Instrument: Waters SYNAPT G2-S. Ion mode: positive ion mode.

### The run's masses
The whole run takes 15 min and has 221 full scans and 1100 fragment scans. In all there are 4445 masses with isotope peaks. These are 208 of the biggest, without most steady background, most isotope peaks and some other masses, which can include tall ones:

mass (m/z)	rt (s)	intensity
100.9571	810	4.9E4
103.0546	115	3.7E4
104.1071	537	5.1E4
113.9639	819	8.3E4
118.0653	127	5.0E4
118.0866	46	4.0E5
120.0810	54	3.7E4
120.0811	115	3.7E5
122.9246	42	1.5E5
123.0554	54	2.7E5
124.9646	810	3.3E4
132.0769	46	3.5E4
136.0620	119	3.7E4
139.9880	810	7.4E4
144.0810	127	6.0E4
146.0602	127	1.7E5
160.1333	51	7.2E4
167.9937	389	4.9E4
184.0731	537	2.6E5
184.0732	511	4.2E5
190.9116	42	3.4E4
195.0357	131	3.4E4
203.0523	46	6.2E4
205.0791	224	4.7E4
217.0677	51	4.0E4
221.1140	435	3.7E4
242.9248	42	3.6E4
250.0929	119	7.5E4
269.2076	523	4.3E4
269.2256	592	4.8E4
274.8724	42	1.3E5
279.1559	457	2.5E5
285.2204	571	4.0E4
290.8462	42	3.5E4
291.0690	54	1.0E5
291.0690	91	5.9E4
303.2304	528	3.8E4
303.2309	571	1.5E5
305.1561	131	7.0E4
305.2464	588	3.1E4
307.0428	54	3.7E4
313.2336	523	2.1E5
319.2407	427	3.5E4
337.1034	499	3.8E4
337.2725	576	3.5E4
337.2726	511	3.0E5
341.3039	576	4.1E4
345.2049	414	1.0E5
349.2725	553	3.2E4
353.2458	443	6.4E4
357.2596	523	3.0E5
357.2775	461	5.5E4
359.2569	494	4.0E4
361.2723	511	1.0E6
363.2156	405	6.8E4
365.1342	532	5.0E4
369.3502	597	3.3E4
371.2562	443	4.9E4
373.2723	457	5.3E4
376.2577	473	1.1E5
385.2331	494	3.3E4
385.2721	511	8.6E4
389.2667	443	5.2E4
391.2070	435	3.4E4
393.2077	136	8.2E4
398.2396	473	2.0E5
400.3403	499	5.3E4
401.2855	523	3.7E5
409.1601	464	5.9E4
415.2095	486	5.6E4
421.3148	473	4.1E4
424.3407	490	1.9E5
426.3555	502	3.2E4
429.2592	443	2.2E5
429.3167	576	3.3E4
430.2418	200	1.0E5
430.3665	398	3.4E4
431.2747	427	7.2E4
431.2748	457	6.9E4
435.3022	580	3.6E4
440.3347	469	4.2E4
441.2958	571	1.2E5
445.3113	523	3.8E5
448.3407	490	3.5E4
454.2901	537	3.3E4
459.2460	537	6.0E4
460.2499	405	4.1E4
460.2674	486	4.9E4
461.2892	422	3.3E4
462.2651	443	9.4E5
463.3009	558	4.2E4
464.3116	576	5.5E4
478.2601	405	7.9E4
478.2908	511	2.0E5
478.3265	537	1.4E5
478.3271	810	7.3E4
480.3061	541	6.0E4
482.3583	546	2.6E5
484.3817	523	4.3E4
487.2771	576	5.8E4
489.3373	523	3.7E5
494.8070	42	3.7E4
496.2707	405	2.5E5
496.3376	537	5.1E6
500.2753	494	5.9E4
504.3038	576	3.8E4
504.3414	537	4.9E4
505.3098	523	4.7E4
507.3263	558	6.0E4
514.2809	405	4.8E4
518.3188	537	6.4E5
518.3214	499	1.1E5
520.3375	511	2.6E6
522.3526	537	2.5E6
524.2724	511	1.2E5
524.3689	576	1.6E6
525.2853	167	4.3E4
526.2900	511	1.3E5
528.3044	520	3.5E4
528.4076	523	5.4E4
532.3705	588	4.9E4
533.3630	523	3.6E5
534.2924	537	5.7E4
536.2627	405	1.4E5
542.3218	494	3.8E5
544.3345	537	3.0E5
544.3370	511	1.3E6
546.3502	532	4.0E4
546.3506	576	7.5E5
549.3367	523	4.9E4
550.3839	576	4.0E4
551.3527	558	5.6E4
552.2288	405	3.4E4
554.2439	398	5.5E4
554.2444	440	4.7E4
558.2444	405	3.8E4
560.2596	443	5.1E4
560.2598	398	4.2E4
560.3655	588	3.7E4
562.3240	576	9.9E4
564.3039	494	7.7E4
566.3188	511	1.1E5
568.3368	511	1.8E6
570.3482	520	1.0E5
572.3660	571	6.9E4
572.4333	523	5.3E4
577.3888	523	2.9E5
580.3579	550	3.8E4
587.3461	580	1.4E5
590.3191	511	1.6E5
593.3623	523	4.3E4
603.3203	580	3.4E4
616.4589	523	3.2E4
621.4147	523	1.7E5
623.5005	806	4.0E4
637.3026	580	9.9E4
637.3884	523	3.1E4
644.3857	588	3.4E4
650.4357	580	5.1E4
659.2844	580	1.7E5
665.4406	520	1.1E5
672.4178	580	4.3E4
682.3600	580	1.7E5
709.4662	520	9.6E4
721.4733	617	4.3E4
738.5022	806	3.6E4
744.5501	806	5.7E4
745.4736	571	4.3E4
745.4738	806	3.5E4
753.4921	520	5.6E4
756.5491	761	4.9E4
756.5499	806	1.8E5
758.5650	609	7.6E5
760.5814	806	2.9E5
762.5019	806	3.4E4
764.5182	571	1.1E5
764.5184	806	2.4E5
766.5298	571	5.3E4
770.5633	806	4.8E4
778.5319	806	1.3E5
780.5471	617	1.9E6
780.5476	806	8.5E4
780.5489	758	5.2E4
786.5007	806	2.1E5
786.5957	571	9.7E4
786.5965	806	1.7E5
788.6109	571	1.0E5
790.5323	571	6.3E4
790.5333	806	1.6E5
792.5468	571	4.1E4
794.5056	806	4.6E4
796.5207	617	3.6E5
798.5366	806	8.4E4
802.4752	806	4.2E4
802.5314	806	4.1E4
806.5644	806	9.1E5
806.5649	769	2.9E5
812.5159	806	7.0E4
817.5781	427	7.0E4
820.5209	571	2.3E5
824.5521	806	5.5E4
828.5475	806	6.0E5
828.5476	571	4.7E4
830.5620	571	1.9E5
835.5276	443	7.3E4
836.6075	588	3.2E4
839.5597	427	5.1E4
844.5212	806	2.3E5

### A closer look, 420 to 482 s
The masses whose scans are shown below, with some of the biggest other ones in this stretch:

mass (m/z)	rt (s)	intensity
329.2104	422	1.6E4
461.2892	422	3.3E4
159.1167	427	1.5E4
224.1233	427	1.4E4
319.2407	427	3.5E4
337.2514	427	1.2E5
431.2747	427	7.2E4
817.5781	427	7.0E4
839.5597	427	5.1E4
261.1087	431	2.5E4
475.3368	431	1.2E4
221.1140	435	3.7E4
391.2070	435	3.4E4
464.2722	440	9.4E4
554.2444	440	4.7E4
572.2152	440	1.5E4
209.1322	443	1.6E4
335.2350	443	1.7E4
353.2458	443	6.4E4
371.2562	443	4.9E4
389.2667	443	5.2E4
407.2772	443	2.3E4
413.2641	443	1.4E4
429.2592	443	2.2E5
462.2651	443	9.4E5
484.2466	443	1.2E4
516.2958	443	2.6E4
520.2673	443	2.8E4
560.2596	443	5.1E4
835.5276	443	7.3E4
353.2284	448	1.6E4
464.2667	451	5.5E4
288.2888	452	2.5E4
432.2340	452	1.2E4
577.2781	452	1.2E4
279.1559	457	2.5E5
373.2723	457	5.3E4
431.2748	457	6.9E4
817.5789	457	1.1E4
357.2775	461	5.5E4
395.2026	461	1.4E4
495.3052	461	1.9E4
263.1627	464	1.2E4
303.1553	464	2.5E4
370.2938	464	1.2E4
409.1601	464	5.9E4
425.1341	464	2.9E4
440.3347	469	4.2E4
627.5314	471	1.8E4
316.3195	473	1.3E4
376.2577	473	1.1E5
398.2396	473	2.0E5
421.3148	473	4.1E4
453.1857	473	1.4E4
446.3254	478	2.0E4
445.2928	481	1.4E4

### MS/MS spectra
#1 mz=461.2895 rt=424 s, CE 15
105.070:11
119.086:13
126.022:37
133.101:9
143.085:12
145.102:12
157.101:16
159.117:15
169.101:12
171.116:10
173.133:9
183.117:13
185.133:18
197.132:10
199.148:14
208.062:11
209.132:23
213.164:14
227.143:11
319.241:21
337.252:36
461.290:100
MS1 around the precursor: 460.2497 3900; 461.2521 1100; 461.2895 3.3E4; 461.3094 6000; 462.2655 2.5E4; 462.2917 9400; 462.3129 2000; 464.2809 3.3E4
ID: Ion C27H41O6+, likely [M+H]+ of C27H40O6; structure open. This scan alone may not settle the call.
Peaks:
105.070 = C8H9+
119.086 = C9H11+
133.101 = C10H13+
143.085 = C11H11+
145.102 = C11H13+
157.101 = C12H13+
159.117 = C12H15+
169.101 = C13H13+
173.133 = C13H17+
183.117 = C14H15+
185.133 = C14H17+
199.148 = C15H19+
209.132 = C16H17+
213.164 = C16H21+
227.143 = C16H19O+
337.252 = C24H33O+ (C3H8O5 lost)
461.290 = C27H41O6+ (precursor)

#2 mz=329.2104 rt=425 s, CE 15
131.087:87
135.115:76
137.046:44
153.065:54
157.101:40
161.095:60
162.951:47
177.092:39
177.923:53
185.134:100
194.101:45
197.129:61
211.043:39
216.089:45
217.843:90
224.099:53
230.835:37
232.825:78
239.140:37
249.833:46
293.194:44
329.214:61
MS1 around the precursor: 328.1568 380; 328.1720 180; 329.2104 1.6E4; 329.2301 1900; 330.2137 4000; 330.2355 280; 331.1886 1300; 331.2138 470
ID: Ion formula probably C21H29O3+. Some main peaks are unassigned, so the spectrum may be mixed.

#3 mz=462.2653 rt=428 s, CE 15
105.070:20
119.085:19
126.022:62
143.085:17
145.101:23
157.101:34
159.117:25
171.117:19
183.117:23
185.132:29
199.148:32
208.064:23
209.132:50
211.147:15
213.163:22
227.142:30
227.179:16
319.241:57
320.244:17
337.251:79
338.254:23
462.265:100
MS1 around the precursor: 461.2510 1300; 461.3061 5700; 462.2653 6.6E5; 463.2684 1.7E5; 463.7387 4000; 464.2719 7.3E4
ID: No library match. No formula scored well.

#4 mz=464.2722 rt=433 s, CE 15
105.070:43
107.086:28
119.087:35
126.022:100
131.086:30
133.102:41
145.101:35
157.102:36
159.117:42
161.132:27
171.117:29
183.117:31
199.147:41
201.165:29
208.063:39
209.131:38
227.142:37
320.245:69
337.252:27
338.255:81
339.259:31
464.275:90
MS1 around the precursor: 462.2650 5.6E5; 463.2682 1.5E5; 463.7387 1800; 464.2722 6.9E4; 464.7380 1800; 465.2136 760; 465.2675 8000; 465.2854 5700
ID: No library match. No formula scored well.

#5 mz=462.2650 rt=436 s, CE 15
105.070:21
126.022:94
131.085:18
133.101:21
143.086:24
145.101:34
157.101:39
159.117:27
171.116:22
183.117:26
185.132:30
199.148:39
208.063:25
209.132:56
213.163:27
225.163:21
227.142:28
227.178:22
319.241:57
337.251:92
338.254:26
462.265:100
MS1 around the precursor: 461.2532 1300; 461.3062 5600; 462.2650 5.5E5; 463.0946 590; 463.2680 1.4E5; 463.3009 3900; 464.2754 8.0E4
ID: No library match. No formula scored well.

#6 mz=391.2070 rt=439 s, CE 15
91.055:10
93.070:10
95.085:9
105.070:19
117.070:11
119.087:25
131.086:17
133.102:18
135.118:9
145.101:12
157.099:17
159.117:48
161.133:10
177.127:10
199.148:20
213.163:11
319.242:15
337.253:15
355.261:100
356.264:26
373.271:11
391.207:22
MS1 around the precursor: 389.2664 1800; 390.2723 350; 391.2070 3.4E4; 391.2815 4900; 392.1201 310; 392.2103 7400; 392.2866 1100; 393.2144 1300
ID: Ion formula probably C20H32NaO6+. This scan alone may not settle the call.
Peaks:
91.055 = C7H7+
93.070 = C7H9+
95.085 = C7H11+
105.070 = C8H9+
117.070 = C9H9+
119.087 = C9H11+
131.086 = C10H11+
133.102 = C10H13+
135.118 = C10H15+
145.101 = C11H13+
159.117 = C12H15+
161.133 = C12H17+
177.127 = C12H17O+
199.148 = C15H19+
213.163 = C16H21+
391.207 = C20H32NaO6+ (precursor)

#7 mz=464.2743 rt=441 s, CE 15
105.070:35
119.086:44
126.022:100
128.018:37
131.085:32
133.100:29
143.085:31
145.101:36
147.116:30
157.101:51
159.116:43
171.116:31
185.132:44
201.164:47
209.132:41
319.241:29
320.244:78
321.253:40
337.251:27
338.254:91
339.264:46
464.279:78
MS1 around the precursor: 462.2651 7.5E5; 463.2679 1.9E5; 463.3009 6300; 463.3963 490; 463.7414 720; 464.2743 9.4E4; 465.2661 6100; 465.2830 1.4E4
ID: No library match. No formula scored well.

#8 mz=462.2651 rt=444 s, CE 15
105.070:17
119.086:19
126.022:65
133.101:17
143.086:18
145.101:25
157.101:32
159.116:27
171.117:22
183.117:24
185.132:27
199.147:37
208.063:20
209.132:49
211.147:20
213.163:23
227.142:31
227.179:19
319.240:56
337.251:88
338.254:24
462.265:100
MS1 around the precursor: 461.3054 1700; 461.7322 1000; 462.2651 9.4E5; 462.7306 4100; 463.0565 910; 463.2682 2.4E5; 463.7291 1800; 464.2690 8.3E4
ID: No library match. No formula scored well.

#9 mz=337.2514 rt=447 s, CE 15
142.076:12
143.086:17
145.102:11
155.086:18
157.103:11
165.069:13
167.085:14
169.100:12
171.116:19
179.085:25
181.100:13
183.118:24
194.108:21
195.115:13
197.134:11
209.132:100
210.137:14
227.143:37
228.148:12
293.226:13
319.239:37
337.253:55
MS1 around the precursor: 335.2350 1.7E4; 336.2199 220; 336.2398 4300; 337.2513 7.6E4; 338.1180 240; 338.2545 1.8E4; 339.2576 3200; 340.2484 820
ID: Ion formula probably C24H33O+. This scan alone may not settle the call.
Peaks:
143.086 = C11H11+ (C13H22O lost)
145.102 = C11H13+ (C13H20O lost)
155.086 = C12H11+ (C12H22O lost)
167.085 = C13H11+ (C11H22O lost)
179.085 = C14H11+ (C10H22O lost)
209.132 = C16H17+ (C8H16O lost)
227.143 = C16H19O+ (C8H14 lost)
293.226 = C22H29+ (C2H4O lost)
337.253 = C24H33O+ (precursor)

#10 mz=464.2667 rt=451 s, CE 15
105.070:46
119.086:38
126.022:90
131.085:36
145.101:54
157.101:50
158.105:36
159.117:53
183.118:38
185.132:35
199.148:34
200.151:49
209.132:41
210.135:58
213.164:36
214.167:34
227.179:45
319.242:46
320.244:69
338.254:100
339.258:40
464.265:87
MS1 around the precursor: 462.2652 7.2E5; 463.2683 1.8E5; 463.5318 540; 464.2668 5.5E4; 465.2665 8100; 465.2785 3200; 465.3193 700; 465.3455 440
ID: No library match. No formula scored well.

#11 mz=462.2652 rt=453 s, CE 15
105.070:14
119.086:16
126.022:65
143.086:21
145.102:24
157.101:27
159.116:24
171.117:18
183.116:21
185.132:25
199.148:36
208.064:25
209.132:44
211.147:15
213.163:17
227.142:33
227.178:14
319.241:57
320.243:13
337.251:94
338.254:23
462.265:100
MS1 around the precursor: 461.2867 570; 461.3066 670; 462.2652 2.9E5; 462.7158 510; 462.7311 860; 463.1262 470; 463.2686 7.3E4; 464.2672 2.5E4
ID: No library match. No formula scored well.

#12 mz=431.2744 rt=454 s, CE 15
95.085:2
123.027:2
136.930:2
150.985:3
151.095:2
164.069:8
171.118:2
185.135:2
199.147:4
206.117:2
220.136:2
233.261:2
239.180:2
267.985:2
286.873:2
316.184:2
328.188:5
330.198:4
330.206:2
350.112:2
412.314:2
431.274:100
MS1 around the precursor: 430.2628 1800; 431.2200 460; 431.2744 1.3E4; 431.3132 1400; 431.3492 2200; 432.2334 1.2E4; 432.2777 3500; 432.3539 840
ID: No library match. No formula scored well.

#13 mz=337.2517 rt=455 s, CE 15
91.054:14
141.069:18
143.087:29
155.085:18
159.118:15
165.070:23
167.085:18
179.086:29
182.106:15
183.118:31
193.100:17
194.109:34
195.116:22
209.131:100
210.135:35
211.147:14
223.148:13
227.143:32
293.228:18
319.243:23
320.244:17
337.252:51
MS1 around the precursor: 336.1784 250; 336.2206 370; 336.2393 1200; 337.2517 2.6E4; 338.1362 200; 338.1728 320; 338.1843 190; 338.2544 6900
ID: Ion formula probably C24H33O+. This scan alone may not settle the call.

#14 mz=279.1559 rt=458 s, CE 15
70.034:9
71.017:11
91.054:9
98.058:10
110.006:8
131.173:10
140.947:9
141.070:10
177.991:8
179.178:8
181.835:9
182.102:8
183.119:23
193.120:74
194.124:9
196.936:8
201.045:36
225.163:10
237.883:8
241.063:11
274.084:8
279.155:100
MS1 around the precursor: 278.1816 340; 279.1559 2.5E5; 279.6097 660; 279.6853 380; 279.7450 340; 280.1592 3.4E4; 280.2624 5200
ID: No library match. No formula scored well.

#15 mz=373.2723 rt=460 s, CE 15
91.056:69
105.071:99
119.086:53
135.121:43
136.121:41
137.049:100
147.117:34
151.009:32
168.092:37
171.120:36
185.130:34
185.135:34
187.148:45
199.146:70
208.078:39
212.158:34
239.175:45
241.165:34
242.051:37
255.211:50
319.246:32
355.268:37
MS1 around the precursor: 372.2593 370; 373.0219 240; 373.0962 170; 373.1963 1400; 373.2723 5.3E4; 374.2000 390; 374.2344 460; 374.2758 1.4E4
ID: Ion formula probably C24H37O3+. Some main peaks are unassigned, so the spectrum may be mixed.

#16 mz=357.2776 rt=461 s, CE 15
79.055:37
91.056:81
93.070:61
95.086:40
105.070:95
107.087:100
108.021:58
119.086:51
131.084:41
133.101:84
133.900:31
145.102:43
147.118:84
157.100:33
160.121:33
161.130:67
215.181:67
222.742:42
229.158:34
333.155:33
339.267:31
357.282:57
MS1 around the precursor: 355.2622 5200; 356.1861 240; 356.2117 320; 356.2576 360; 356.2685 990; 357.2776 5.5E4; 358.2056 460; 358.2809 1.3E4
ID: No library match. No formula scored well.

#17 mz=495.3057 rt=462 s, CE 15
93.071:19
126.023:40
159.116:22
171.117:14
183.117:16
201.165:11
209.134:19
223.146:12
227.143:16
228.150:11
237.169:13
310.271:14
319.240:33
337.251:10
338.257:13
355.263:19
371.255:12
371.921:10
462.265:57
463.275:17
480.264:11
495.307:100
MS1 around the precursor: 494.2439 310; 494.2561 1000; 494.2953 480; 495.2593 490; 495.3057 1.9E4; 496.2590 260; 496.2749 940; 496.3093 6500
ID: Ion formula probably C29H44NaO5+. This ion alone may not settle the call.

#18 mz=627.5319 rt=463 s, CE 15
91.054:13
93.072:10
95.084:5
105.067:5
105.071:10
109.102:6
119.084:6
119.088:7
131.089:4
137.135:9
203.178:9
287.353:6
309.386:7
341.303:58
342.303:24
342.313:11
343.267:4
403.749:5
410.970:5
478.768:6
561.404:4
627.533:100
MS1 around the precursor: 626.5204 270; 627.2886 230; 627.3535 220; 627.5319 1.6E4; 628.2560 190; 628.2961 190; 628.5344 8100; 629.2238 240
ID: Ion formula probably C41H71O4+. The call may need more than this one scan.

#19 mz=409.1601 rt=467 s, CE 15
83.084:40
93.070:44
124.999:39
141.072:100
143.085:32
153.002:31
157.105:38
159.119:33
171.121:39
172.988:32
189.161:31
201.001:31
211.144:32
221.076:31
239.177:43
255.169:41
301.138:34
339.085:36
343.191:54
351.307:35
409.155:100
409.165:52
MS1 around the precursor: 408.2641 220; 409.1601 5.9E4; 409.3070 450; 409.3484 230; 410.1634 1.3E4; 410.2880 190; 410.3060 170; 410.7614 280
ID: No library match. No formula scored well.

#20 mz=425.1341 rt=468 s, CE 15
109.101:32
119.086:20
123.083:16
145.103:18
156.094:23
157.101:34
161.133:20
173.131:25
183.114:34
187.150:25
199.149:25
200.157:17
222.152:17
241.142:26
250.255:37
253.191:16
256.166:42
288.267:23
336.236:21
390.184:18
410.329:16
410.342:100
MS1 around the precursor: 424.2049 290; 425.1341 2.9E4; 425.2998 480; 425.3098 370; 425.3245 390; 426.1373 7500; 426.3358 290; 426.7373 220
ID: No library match. No formula scored well.

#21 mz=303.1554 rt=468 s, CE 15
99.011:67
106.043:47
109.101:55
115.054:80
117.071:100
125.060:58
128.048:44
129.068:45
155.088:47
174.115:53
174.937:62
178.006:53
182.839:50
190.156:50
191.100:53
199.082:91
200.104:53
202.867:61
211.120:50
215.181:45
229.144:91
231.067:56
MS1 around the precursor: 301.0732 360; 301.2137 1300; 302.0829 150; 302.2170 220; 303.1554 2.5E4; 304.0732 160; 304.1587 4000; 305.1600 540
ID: Ion formula probably C16H24NaO4+. Some main peaks are unassigned, so the spectrum may be mixed.

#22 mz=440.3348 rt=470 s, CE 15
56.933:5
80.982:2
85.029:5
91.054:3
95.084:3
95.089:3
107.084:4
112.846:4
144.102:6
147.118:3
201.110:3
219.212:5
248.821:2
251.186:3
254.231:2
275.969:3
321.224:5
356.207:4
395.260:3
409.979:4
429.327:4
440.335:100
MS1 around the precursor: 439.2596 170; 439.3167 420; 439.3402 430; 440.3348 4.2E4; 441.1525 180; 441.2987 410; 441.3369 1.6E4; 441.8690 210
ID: Lipid: CAR 18:2;O (C25H45NO5, [M+H]+). The places of the oxygens and of any double bond are not determined.
Peaks:
85.029 = C4H5O2+
91.054 = C7H7+
144.102 = C7H14NO2+
147.118 = C11H15+
219.212 = C16H27+
251.186 = C12H27O5+ (C13H19N lost)
440.335 = C25H46NO5+ (precursor)

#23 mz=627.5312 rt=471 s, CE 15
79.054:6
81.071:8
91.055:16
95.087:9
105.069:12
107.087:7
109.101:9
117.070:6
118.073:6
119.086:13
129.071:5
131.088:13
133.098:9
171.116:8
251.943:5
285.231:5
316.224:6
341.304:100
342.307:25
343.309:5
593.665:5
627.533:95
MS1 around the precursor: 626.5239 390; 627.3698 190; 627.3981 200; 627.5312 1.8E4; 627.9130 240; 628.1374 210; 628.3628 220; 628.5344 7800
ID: Ion formula probably C41H71O4+. This scan alone may not settle the call.
Peaks:
79.054 = C6H7+
81.071 = C6H9+
91.055 = C7H7+
105.069 = C8H9+
109.101 = C8H13+
117.070 = C9H9+
119.086 = C9H11+
129.071 = C10H9+
341.304 = C21H41O3+
627.533 = C41H71O4+ (precursor)

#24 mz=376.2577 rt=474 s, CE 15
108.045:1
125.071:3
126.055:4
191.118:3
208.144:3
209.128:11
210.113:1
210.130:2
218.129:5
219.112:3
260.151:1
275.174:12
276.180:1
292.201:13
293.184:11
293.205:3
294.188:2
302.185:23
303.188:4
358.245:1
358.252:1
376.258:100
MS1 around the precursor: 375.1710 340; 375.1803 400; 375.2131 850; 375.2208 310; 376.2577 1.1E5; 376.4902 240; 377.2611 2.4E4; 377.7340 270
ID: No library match. No formula scored well.

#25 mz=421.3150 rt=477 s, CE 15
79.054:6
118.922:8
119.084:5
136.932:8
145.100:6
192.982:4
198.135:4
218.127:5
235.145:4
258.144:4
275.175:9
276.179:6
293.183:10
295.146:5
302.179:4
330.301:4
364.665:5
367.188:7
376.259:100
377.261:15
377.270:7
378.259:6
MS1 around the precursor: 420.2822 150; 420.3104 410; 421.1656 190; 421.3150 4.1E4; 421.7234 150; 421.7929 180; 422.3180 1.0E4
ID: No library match. Formula candidates: C23H41N4O3+ 0.12. Precursor loses C2H7N to 376.259.

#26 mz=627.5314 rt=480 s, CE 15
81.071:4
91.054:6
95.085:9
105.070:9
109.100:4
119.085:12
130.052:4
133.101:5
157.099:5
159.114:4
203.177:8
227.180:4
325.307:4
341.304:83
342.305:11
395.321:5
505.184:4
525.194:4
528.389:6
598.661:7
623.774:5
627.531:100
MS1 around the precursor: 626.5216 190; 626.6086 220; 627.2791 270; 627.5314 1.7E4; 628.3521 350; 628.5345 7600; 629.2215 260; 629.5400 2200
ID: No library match. No formula scored well.

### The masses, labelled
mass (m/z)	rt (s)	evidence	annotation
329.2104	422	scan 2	tentatively C21H29O3+ (the spectrum may be mixed)
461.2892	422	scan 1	probably C27H40O6 [M+H]+
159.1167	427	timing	probably an in-source fragment of the molecule that gives 461.2892 (C27H40O6)
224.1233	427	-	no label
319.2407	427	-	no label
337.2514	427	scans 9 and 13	tentatively C24H33O+
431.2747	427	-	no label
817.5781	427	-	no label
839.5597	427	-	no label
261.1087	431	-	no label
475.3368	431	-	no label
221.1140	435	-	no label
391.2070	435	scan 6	tentatively C20H32NaO6+
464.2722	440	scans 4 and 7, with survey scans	probably an isotope peak of 462.2651
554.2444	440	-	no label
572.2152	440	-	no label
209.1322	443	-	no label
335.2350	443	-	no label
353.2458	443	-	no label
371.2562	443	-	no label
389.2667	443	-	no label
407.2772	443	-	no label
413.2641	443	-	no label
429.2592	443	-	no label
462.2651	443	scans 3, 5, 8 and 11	no label
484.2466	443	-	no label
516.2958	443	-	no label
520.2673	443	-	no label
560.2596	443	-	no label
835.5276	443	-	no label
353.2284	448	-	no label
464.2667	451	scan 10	no label
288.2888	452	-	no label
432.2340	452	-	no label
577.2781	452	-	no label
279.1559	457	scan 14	no label
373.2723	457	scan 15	tentatively C24H37O3+ (the spectrum may be mixed)
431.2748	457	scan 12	no label
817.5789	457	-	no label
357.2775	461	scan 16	no label
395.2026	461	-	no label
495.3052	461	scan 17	tentatively C29H44NaO5+
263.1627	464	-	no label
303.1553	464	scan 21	tentatively C16H24NaO4+ (the spectrum may be mixed)
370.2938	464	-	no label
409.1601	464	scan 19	no label
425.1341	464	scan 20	no label
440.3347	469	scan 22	CAR 18:2;O, C25H45NO5 [M+H]+
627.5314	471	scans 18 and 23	tentatively C41H71O4+
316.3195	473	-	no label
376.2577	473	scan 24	no label
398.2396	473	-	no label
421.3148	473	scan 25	no label
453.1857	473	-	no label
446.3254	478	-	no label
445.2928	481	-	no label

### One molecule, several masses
- At 422 s, 2 masses probably come from one molecule, C27H40O6: 461.2892 [M+H]+ and 159.1167 fragment.